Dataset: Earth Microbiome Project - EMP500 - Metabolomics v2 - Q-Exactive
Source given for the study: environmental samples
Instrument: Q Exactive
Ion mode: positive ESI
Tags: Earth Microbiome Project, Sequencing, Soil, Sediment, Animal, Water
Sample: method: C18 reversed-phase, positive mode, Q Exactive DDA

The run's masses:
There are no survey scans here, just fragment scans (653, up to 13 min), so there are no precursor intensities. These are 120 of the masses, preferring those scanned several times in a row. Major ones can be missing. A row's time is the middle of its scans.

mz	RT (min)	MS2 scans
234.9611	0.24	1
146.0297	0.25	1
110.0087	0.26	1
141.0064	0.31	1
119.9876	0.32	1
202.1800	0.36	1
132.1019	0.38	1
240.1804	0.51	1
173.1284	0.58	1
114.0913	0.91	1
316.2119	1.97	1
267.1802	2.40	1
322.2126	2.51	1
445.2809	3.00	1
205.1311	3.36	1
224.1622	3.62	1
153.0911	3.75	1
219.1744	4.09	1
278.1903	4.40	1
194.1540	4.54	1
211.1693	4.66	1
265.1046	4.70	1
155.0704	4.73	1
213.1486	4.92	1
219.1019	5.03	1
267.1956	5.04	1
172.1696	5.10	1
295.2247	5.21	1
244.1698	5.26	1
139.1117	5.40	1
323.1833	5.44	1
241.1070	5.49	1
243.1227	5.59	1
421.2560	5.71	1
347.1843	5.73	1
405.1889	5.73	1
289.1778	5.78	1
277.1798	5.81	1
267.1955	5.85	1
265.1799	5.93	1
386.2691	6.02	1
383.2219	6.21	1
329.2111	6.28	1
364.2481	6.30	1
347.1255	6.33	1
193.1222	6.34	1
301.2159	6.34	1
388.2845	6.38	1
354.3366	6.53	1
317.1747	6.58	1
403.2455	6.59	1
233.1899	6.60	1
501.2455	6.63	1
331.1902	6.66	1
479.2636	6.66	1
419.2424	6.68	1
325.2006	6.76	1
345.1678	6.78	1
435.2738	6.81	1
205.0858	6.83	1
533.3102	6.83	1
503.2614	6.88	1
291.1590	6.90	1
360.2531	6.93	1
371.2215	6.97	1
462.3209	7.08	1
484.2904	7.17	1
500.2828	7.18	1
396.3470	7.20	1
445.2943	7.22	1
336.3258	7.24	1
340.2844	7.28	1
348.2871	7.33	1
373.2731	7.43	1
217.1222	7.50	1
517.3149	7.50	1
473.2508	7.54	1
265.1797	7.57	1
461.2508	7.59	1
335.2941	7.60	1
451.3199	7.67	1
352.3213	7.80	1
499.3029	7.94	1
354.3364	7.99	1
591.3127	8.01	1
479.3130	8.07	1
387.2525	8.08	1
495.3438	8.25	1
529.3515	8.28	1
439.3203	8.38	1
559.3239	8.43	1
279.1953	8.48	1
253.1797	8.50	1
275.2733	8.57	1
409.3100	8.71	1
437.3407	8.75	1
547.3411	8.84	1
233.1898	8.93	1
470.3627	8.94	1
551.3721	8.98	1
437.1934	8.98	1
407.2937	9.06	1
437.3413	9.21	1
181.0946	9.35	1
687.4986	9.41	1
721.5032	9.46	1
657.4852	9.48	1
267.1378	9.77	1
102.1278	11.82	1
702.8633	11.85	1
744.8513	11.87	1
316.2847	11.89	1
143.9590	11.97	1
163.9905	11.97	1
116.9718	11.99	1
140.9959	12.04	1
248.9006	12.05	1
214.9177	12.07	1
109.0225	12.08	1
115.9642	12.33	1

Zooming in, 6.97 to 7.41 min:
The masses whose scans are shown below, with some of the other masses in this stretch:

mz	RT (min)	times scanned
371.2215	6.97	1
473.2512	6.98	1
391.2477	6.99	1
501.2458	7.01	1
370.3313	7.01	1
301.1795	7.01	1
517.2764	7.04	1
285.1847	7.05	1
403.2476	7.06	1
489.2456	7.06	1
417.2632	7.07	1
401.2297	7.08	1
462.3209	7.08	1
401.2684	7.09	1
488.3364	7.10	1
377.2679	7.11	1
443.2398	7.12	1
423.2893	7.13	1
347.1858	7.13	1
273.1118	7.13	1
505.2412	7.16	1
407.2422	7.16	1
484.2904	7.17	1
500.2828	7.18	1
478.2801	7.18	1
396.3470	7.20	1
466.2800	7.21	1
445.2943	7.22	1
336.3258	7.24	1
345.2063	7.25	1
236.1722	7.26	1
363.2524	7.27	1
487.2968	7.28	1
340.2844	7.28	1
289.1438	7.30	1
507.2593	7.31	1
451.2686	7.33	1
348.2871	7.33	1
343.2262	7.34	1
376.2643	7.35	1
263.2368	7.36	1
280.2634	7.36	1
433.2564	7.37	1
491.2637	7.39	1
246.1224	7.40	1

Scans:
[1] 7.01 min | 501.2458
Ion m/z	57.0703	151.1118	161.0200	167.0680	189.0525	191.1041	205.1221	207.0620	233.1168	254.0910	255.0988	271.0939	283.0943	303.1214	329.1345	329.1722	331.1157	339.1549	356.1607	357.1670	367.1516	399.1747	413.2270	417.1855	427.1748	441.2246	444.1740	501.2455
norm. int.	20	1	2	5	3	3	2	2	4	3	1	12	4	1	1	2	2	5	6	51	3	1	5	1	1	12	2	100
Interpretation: Ion C26H38NaO8+, likely [M+Na]+ of C26H38O8; structure open. Estimated probability 0.94.
Peak formulas, by exact mass: m/z 57.0703 C4H9+; m/z 161.0200 C7H6NaO3+; m/z 167.0680 C7H12NaO3+; m/z 189.0525 C9H10NaO3+; m/z 191.1041 C10H16NaO2+; m/z 233.1168 C14H17O3+; m/z 271.0939 C14H16NaO4+; m/z 283.0943 C15H16NaO4+; m/z 329.1722 C18H26NaO4+; m/z 357.1670 C19H26NaO5+; m/z 367.1516 C20H24NaO5+; m/z 441.2246 C24H34NaO6+ (C2H4O2 lost); m/z 501.2455 C26H38NaO8+ precursor

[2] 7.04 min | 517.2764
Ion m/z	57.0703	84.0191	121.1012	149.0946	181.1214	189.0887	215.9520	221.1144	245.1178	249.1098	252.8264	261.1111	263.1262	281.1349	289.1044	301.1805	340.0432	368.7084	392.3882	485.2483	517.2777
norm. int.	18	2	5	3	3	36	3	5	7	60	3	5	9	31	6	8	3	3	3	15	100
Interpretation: Best ion formula, uncertain: C27H42NaO8+. This ion alone may not settle the call. Estimated probability 0.56.
Peak formulas, by exact mass: m/z 57.0703 C4H9+; m/z 121.1012 C9H13+; m/z 149.0946 C8H14NaO+; m/z 181.1214 C11H17O2+; m/z 189.0887 C10H14NaO2+; m/z 221.1144 C11H18NaO3+; m/z 245.1178 C15H17O3+; m/z 249.1098 C12H18NaO4+; m/z 261.1111 C15H17O4+; m/z 263.1262 C13H20NaO4+; m/z 281.1349 C13H22NaO5+; m/z 289.1044 C14H18NaO5+; m/z 301.1805 C19H25O3+; m/z 517.2777 C27H42NaO8+ precursor

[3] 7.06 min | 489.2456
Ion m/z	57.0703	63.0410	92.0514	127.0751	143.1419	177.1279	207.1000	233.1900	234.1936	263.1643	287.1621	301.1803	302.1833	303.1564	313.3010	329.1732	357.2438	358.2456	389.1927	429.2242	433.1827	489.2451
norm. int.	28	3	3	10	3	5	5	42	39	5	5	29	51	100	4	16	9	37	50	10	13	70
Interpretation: Ion C25H38NaO8+, likely [M+Na]+ of C25H38O8; structure open. Estimated probability 0.75.
Peak formulas, by exact mass: m/z 57.0703 C4H9+; m/z 127.0751 C7H11O2+; m/z 177.1279 C12H17O+; m/z 207.1000 C10H16NaO3+; m/z 233.1900 C16H25O+; m/z 263.1643 C16H23O3+; m/z 287.1621 C16H24NaO3+; m/z 301.1803 C19H25O3+; m/z 303.1564 C16H24NaO4+; m/z 329.1732 C18H26NaO4+; m/z 389.1927 C20H30NaO6+; m/z 429.2242 C23H34NaO6+ (C2H4O2 lost); m/z 433.1827 C21H30NaO8+ (C4H8 lost); m/z 489.2451 C25H38NaO8+ precursor

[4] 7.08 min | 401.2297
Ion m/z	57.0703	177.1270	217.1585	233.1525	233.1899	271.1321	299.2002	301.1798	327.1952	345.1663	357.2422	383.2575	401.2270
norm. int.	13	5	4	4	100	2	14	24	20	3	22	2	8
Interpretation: Ion C22H34NaO5+, likely [M+Na]+ of C22H34O5; structure open. This ion alone may not settle the call. Estimated probability 0.91.
Peak formulas, by exact mass: m/z 57.0703 C4H9+; m/z 177.1270 C12H17O+; m/z 233.1899 C16H25O+; m/z 299.2002 C20H27O2+; m/z 301.1798 C19H25O3+; m/z 327.1952 C21H27O3+; m/z 401.2270 C22H34NaO5+ precursor

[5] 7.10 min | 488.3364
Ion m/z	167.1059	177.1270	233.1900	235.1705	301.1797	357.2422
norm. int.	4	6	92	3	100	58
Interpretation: Ion C29H46NO5+, likely [M+NH4]+ of C29H42O5; structure open. Estimated probability 0.89.
Peak formulas, by exact mass: m/z 177.1270 C12H17O+; m/z 233.1900 C16H25O+; m/z 301.1797 C19H25O3+; m/z 357.2422 C23H33O3+

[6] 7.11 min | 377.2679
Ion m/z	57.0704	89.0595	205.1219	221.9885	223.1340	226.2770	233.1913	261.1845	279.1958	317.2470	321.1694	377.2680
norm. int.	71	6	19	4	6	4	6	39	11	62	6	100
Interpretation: Best ion formula, uncertain: C23H37O4+. This scan alone may not settle the call. Estimated probability 0.83.
Peak formulas, by exact mass: m/z 57.0704 C4H9+; m/z 205.1219 C13H17O2+; m/z 261.1845 C17H25O2+; m/z 279.1958 C17H27O3+ (C6H10O lost); m/z 317.2470 C21H33O2+ (C2H4O2 lost); m/z 377.2680 C23H37O4+ precursor

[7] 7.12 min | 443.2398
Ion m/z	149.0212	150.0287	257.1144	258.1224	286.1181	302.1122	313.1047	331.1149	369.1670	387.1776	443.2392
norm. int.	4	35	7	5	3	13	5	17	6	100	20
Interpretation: Ion C24H36NaO6+, likely [M+Na]+ of C24H36O6; structure open. Estimated probability 0.89.
Peak formulas, by exact mass: m/z 257.1144 C14H18NaO3+; m/z 302.1122 C15H19NaO5+•; m/z 313.1047 C16H18NaO5+; m/z 331.1149 C16H20NaO6+; m/z 369.1670 C20H26NaO5+ (C4H10O lost); m/z 387.1776 C20H28NaO6+ (C4H8 lost); m/z 443.2392 C24H36NaO6+ precursor

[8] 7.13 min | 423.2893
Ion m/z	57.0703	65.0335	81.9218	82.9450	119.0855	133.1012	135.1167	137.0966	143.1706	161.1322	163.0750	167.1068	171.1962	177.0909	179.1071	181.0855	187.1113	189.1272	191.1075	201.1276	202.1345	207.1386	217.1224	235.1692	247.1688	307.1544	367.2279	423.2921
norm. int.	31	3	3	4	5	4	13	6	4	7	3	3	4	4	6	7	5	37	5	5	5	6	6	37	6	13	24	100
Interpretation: Losses from the precursor: C4H8 to 367.2279. Tentative formulas, best first: C28H39O3+ 0.76. Assuming C28H39O3+: peaks explained: 247.1688 C16H23O2+, 235.1692 C15H23O2+, 217.1224 C14H17O2+, 207.1386 C13H19O2+, 201.1276 C14H17O+, 191.1075 C12H15O2+, 189.1272 C13H17O+, 187.1113 C13H15O+, 181.0855 C10H13O3+, 179.1071 C11H15O2+, 177.0909 C11H13O2+, 167.1068 C10H15O2+, 163.0750 C10H11O2+, 161.1322 C12H17+, 137.0966 C9H13O+, 135.1167 C10H15+, 133.1012 C10H13+, 119.0855 C9H11+, 57.0703 C4H9+. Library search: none.

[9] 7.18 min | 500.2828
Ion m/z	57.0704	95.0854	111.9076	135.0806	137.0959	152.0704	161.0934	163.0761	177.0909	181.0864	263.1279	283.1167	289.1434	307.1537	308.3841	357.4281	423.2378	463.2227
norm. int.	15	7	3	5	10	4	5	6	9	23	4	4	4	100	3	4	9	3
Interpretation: Fragments with one fitting formula: 137.0959 C9H13O+, 95.0854 C7H11+. No formula scored well. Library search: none.

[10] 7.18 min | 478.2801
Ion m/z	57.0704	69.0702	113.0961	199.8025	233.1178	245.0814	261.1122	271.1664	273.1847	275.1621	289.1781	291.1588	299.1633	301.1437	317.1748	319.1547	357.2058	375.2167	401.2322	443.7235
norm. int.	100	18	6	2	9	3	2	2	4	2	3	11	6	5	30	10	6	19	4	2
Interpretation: Ion C26H40NO7+, likely [M+NH4]+ of C26H36O7; structure open. Estimated probability 0.80.
Peak formulas, by exact mass: m/z 57.0704 C4H9+; m/z 69.0702 C5H9+; m/z 113.0961 C7H13O+; m/z 233.1178 C14H17O3+; m/z 273.1847 C18H25O2+; m/z 291.1588 C17H23O4+; m/z 299.1633 C19H23O3+; m/z 301.1437 C18H21O4+; m/z 317.1748 C19H25O4+; m/z 319.1547 C18H23O5+; m/z 357.2058 C22H29O4+; m/z 375.2167 C22H31O5+; m/z 401.2322 C24H33O5+ (C2H7NO2 lost)

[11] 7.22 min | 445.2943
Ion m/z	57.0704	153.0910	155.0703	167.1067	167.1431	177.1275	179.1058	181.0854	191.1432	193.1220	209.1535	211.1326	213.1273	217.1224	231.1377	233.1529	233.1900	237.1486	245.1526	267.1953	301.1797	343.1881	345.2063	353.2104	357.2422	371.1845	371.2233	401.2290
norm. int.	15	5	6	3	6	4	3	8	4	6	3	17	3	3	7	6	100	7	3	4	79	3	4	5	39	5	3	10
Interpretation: Tentative formulas, best first: C27H41O5+ 0.80. Assuming C27H41O5+: fragment formulas: 357.2422 C23H33O3+, 345.2063 C21H29O4+, 301.1797 C19H25O3+, 267.1953 C16H27O3+, 237.1486 C14H21O3+, 233.1900 C16H25O+, 233.1529 C15H21O2+, 231.1377 C15H19O2+, 211.1326 C12H19O3+, 193.1220 C12H17O2+, 191.1432 C13H19O+, 181.0854 C10H13O3+, 167.1431 C11H19O+, 155.0703 C8H11O3+, 153.0910 C9H13O2+, 57.0704 C4H9+. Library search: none.

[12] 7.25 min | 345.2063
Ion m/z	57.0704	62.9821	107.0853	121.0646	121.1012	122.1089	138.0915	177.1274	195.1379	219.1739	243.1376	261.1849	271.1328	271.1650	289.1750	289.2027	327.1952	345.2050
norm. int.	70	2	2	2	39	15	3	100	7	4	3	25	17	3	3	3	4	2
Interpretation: Ion C21H29O4+, likely [M+H]+ of C21H28O4; structure open. Estimated probability 0.79.
Peak formulas, by exact mass: m/z 57.0704 C4H9+; m/z 121.1012 C9H13+; m/z 177.1274 C12H17O+; m/z 195.1379 C12H19O2+; m/z 219.1739 C15H23O+; m/z 261.1849 C17H25O2+ (C4H4O2 lost); m/z 271.1328 C17H19O3+ (C4H10O lost); m/z 327.1952 C21H27O3+ (H2O lost); m/z 345.2050 C21H29O4+ precursor

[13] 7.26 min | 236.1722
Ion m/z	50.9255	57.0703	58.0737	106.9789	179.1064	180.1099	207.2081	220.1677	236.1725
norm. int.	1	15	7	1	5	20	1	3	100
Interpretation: Losses from the precursor: C4H8 to 180.1099. Fragments with one fitting formula: 57.0703 C4H9+. No formula scored well. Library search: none.

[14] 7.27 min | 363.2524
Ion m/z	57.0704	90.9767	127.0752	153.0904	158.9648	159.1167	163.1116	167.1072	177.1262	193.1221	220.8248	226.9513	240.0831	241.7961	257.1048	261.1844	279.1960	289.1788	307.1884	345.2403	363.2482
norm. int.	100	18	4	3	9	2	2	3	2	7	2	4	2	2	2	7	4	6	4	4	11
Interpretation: Ion C22H35O4+, likely [M+H]+ of C22H34O4; structure open. Estimated probability 0.87.
Peak formulas, by exact mass: m/z 57.0704 C4H9+; m/z 193.1221 C12H17O2+; m/z 261.1844 C17H25O2+; m/z 289.1788 C18H25O3+ (C4H10O lost)

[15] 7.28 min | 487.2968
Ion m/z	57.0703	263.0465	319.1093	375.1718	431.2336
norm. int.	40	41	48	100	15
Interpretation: Tentatively CC(C)(C)c1cc2c(c(C(C)(C)C)c1)OP(=O)(O)Oc1c(cc(C(C)(C)C)cc1C(C)(C)C)C2 (C29H43O4P, [M+H]+). Estimated probability 0.53. Class: Organic phosphoric acids and derivatives.
Peak formulas, by exact mass: m/z 57.0703 C4H9+; m/z 263.0465 C13H12O4P+; m/z 319.1093 C17H20O4P+; m/z 375.1718 C21H28O4P+; m/z 431.2336 C25H36O4P+ (C4H8 lost)
Ranked candidates for C29H43O4P [M+H]+: CC(C)(C)c1cc2c(c(C(C)(C)C)c1)OP(=O)(O)Oc1c(cc(C(C)(C)C)cc1C(C)(C)C)C2, p=0.53; CC(C)(C)c1ccc2c(C(C)(C)C)c1Cc1c(C(C)(C)C)ccc(c1C(C)(C)C)OP(=O)(O)O2, p=0.04; COP1(=O)Oc2c(cc(C(C)(C)C)cc2C(C)(C)C)-c2cc(C(C)(C)C)cc(C(C)(C)C)c2O1, p=0.04; CC(C)(C)c1cc2c(c(C(C)(C)C)c1)Cc1c(cc(C(C)(C)C)cc1C(C)(C)C)OP(=O)(O)O2, p=0.04; something else, p=0.35

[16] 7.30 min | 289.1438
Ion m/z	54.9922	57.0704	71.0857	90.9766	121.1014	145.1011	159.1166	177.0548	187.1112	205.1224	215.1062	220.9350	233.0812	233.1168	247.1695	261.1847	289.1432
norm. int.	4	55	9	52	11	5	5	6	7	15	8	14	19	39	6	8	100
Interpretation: Losses from the precursor: C4H8 to 233.0812. Fragments with one fitting formula: 159.1166 C12H15+, 145.1011 C11H13+, 121.1014 C9H13+, 71.0857 C5H11+. No formula scored well. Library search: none.

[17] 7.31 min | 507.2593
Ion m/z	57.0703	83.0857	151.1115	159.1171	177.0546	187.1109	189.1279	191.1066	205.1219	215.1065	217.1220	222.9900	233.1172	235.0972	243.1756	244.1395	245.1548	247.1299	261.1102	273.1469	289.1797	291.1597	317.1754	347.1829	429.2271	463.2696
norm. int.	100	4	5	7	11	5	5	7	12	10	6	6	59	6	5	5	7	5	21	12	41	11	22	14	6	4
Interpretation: Fragments with one fitting formula: 159.1171 C12H15+, 151.1115 C10H15O+, 57.0703 C4H9+. No formula scored well. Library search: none.

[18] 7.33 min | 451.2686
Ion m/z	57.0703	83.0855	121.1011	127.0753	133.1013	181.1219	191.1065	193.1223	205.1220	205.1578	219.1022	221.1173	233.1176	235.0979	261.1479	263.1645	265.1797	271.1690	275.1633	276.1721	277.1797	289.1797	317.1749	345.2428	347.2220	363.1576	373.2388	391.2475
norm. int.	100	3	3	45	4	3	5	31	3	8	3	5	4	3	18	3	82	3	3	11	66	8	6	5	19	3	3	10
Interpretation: Best ion formula, uncertain: C25H39O7+. Estimated probability 0.82.
Peak formulas, by exact mass: m/z 57.0703 C4H9+; m/z 127.0753 C7H11O2+; m/z 133.1013 C10H13+; m/z 191.1065 C12H15O2+; m/z 193.1223 C12H17O2+; m/z 205.1578 C14H21O+; m/z 221.1173 C13H17O3+; m/z 233.1176 C14H17O3+; m/z 261.1479 C16H21O3+; m/z 265.1797 C16H25O3+; m/z 276.1721 C17H24O3+•; m/z 277.1797 C17H25O3+; m/z 289.1797 C18H25O3+; m/z 317.1749 C19H25O4+; m/z 345.2428 C22H33O3+; m/z 347.2220 C21H31O4+; m/z 391.2475 C23H35O5+ (C2H4O2 lost)

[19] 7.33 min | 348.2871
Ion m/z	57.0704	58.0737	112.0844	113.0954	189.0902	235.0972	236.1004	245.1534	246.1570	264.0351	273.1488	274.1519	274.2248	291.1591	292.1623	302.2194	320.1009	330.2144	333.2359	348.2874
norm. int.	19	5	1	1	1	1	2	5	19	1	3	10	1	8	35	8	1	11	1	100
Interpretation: Composition C20H39NNaO2+; not identified further. This ion alone may not settle the call.

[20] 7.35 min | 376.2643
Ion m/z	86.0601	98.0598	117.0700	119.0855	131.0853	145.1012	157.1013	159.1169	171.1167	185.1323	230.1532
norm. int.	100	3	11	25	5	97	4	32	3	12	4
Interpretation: Best ion formula, uncertain: C26H34NO+. Estimated probability 0.58.
Peak formulas, by exact mass: m/z 86.0601 C4H8NO+; m/z 117.0700 C9H9+; m/z 119.0855 C9H11+; m/z 131.0853 C10H11+; m/z 145.1012 C11H13+; m/z 157.1013 C12H13+; m/z 159.1169 C12H15+; m/z 185.1323 C14H17+; m/z 230.1532 C15H20NO+

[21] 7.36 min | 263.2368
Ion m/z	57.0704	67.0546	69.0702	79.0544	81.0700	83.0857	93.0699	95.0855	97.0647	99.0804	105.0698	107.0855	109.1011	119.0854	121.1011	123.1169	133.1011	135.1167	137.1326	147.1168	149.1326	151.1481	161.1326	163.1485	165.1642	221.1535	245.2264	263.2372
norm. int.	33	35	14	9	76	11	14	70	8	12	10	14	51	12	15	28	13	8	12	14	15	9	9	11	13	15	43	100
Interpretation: Composition C18H31O+; not identified further. Estimated probability 1.00. Class: Fatty Acyls.
Peak formulas, by exact mass: m/z 57.0704 C4H9+; m/z 67.0546 C5H7+; m/z 69.0702 C5H9+; m/z 79.0544 C6H7+; m/z 81.0700 C6H9+; m/z 83.0857 C6H11+; m/z 93.0699 C7H9+; m/z 95.0855 C7H11+; m/z 97.0647 C6H9O+; m/z 99.0804 C6H11O+; m/z 105.0698 C8H9+; m/z 107.0855 C8H11+; m/z 109.1011 C8H13+; m/z 119.0854 C9H11+; m/z 121.1011 C9H13+; m/z 123.1169 C9H15+; m/z 133.1011 C10H13+; m/z 135.1167 C10H15+; m/z 137.1326 C10H17+; m/z 147.1168 C11H15+; m/z 149.1326 C11H17+; m/z 151.1481 C11H19+; m/z 161.1326 C12H17+; m/z 163.1485 C12H19+; m/z 165.1642 C12H21+ (C6H10O lost); m/z 245.2264 C18H29+ (H2O lost); m/z 263.2372 C18H31O+ precursor

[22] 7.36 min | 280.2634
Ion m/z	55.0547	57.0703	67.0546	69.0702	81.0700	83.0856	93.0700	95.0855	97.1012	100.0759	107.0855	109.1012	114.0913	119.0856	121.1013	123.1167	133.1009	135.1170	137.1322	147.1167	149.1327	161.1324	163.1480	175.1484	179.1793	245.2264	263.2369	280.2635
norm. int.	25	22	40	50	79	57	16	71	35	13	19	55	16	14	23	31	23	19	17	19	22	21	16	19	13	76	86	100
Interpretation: Tentatively the lipid FA 18:2 amide (C18H33NO, [M+H]+). Estimated probability 0.66.
Peak formulas, by exact mass: m/z 55.0547 C4H7+; m/z 57.0703 C4H9+; m/z 67.0546 C5H7+; m/z 69.0702 C5H9+; m/z 81.0700 C6H9+; m/z 83.0856 C6H11+; m/z 93.0700 C7H9+; m/z 95.0855 C7H11+; m/z 97.1012 C7H13+; m/z 100.0759 C5H10NO+; m/z 107.0855 C8H11+; m/z 109.1012 C8H13+; m/z 114.0913 C6H12NO+; m/z 119.0856 C9H11+; m/z 121.1013 C9H13+; m/z 123.1167 C9H15+; m/z 133.1009 C10H13+; m/z 135.1170 C10H15+; m/z 137.1322 C10H17+; m/z 147.1167 C11H15+; m/z 149.1327 C11H17+; m/z 163.1480 C12H19+; m/z 179.1793 C13H23+; m/z 245.2264 C18H29+ (H2O + NH3 lost); m/z 263.2369 C18H31O+ (NH3 lost); m/z 280.2635 C18H34NO+ precursor

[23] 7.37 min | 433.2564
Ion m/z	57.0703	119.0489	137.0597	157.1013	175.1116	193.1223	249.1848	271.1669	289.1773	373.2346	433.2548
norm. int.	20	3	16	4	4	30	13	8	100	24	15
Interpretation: Best ion formula, uncertain: C23H38NaO6+. Estimated probability 0.61.
Peak formulas, by exact mass: m/z 57.0703 C4H9+; m/z 137.0597 C8H9O2+; m/z 157.1013 C12H13+; m/z 175.1116 C12H15O+; m/z 193.1223 C12H17O2+; m/z 249.1848 C16H25O2+; m/z 271.1669 C16H24NaO2+; m/z 289.1773 C16H26NaO3+; m/z 373.2346 C21H34NaO4+ (C2H4O2 lost); m/z 433.2548 C23H38NaO6+ precursor

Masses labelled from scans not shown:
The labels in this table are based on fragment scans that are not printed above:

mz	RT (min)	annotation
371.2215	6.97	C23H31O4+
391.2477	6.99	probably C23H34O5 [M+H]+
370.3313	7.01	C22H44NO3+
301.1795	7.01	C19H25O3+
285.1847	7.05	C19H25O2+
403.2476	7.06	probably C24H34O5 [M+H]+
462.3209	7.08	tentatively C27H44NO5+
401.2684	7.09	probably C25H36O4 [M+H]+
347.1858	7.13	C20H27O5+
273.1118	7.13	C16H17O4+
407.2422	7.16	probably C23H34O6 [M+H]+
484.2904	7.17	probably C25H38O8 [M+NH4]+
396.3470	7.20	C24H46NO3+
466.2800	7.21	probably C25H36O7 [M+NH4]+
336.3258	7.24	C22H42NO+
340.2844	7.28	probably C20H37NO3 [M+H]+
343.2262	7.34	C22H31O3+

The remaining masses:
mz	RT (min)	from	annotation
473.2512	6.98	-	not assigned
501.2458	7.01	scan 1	probably C26H38O8 [M+Na]+
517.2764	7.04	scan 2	tentatively C27H42NaO8+
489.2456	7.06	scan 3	probably C25H38O8 [M+Na]+
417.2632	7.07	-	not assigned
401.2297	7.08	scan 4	probably C22H34O5 [M+Na]+
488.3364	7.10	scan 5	probably C29H42O5 [M+NH4]+
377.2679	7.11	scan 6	tentatively C23H37O4+
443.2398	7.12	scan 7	probably C24H36O6 [M+Na]+
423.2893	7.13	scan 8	not assigned
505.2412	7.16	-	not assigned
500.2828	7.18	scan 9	not assigned
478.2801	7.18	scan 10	probably C26H36O7 [M+NH4]+
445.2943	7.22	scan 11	not assigned
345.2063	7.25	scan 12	probably C21H28O4 [M+H]+
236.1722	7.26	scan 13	not assigned
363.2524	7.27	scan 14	probably C22H34O4 [M+H]+
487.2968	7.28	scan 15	tentatively CC(C)(C)c1cc2c(c(C(C)(C)C)c1)OP(=O)(O)Oc1c(cc(C(C)(C)C)cc1C(C)(C)C)C2, C29H43O4P [M+H]+, usually a lab contaminant
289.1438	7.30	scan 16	not assigned
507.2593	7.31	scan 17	not assigned
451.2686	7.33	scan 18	tentatively C25H39O7+
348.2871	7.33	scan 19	probably C20H39NNaO2+
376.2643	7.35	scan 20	tentatively C26H34NO+
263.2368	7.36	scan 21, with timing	probably [M+H-NH3]+ of the molecule that gives 280.2634 (tentatively FA 18:2 amide)
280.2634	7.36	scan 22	tentatively FA 18:2 amide, C18H33NO [M+H]+
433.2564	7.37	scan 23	tentatively C23H38NaO6+
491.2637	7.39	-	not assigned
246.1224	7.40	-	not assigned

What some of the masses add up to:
- At 7.36 min, 2 masses probably come from one molecule, tentatively FA 18:2 amide (C18H33NO): 280.2634 [M+H]+ and 263.2368 [M+H-NH3]+.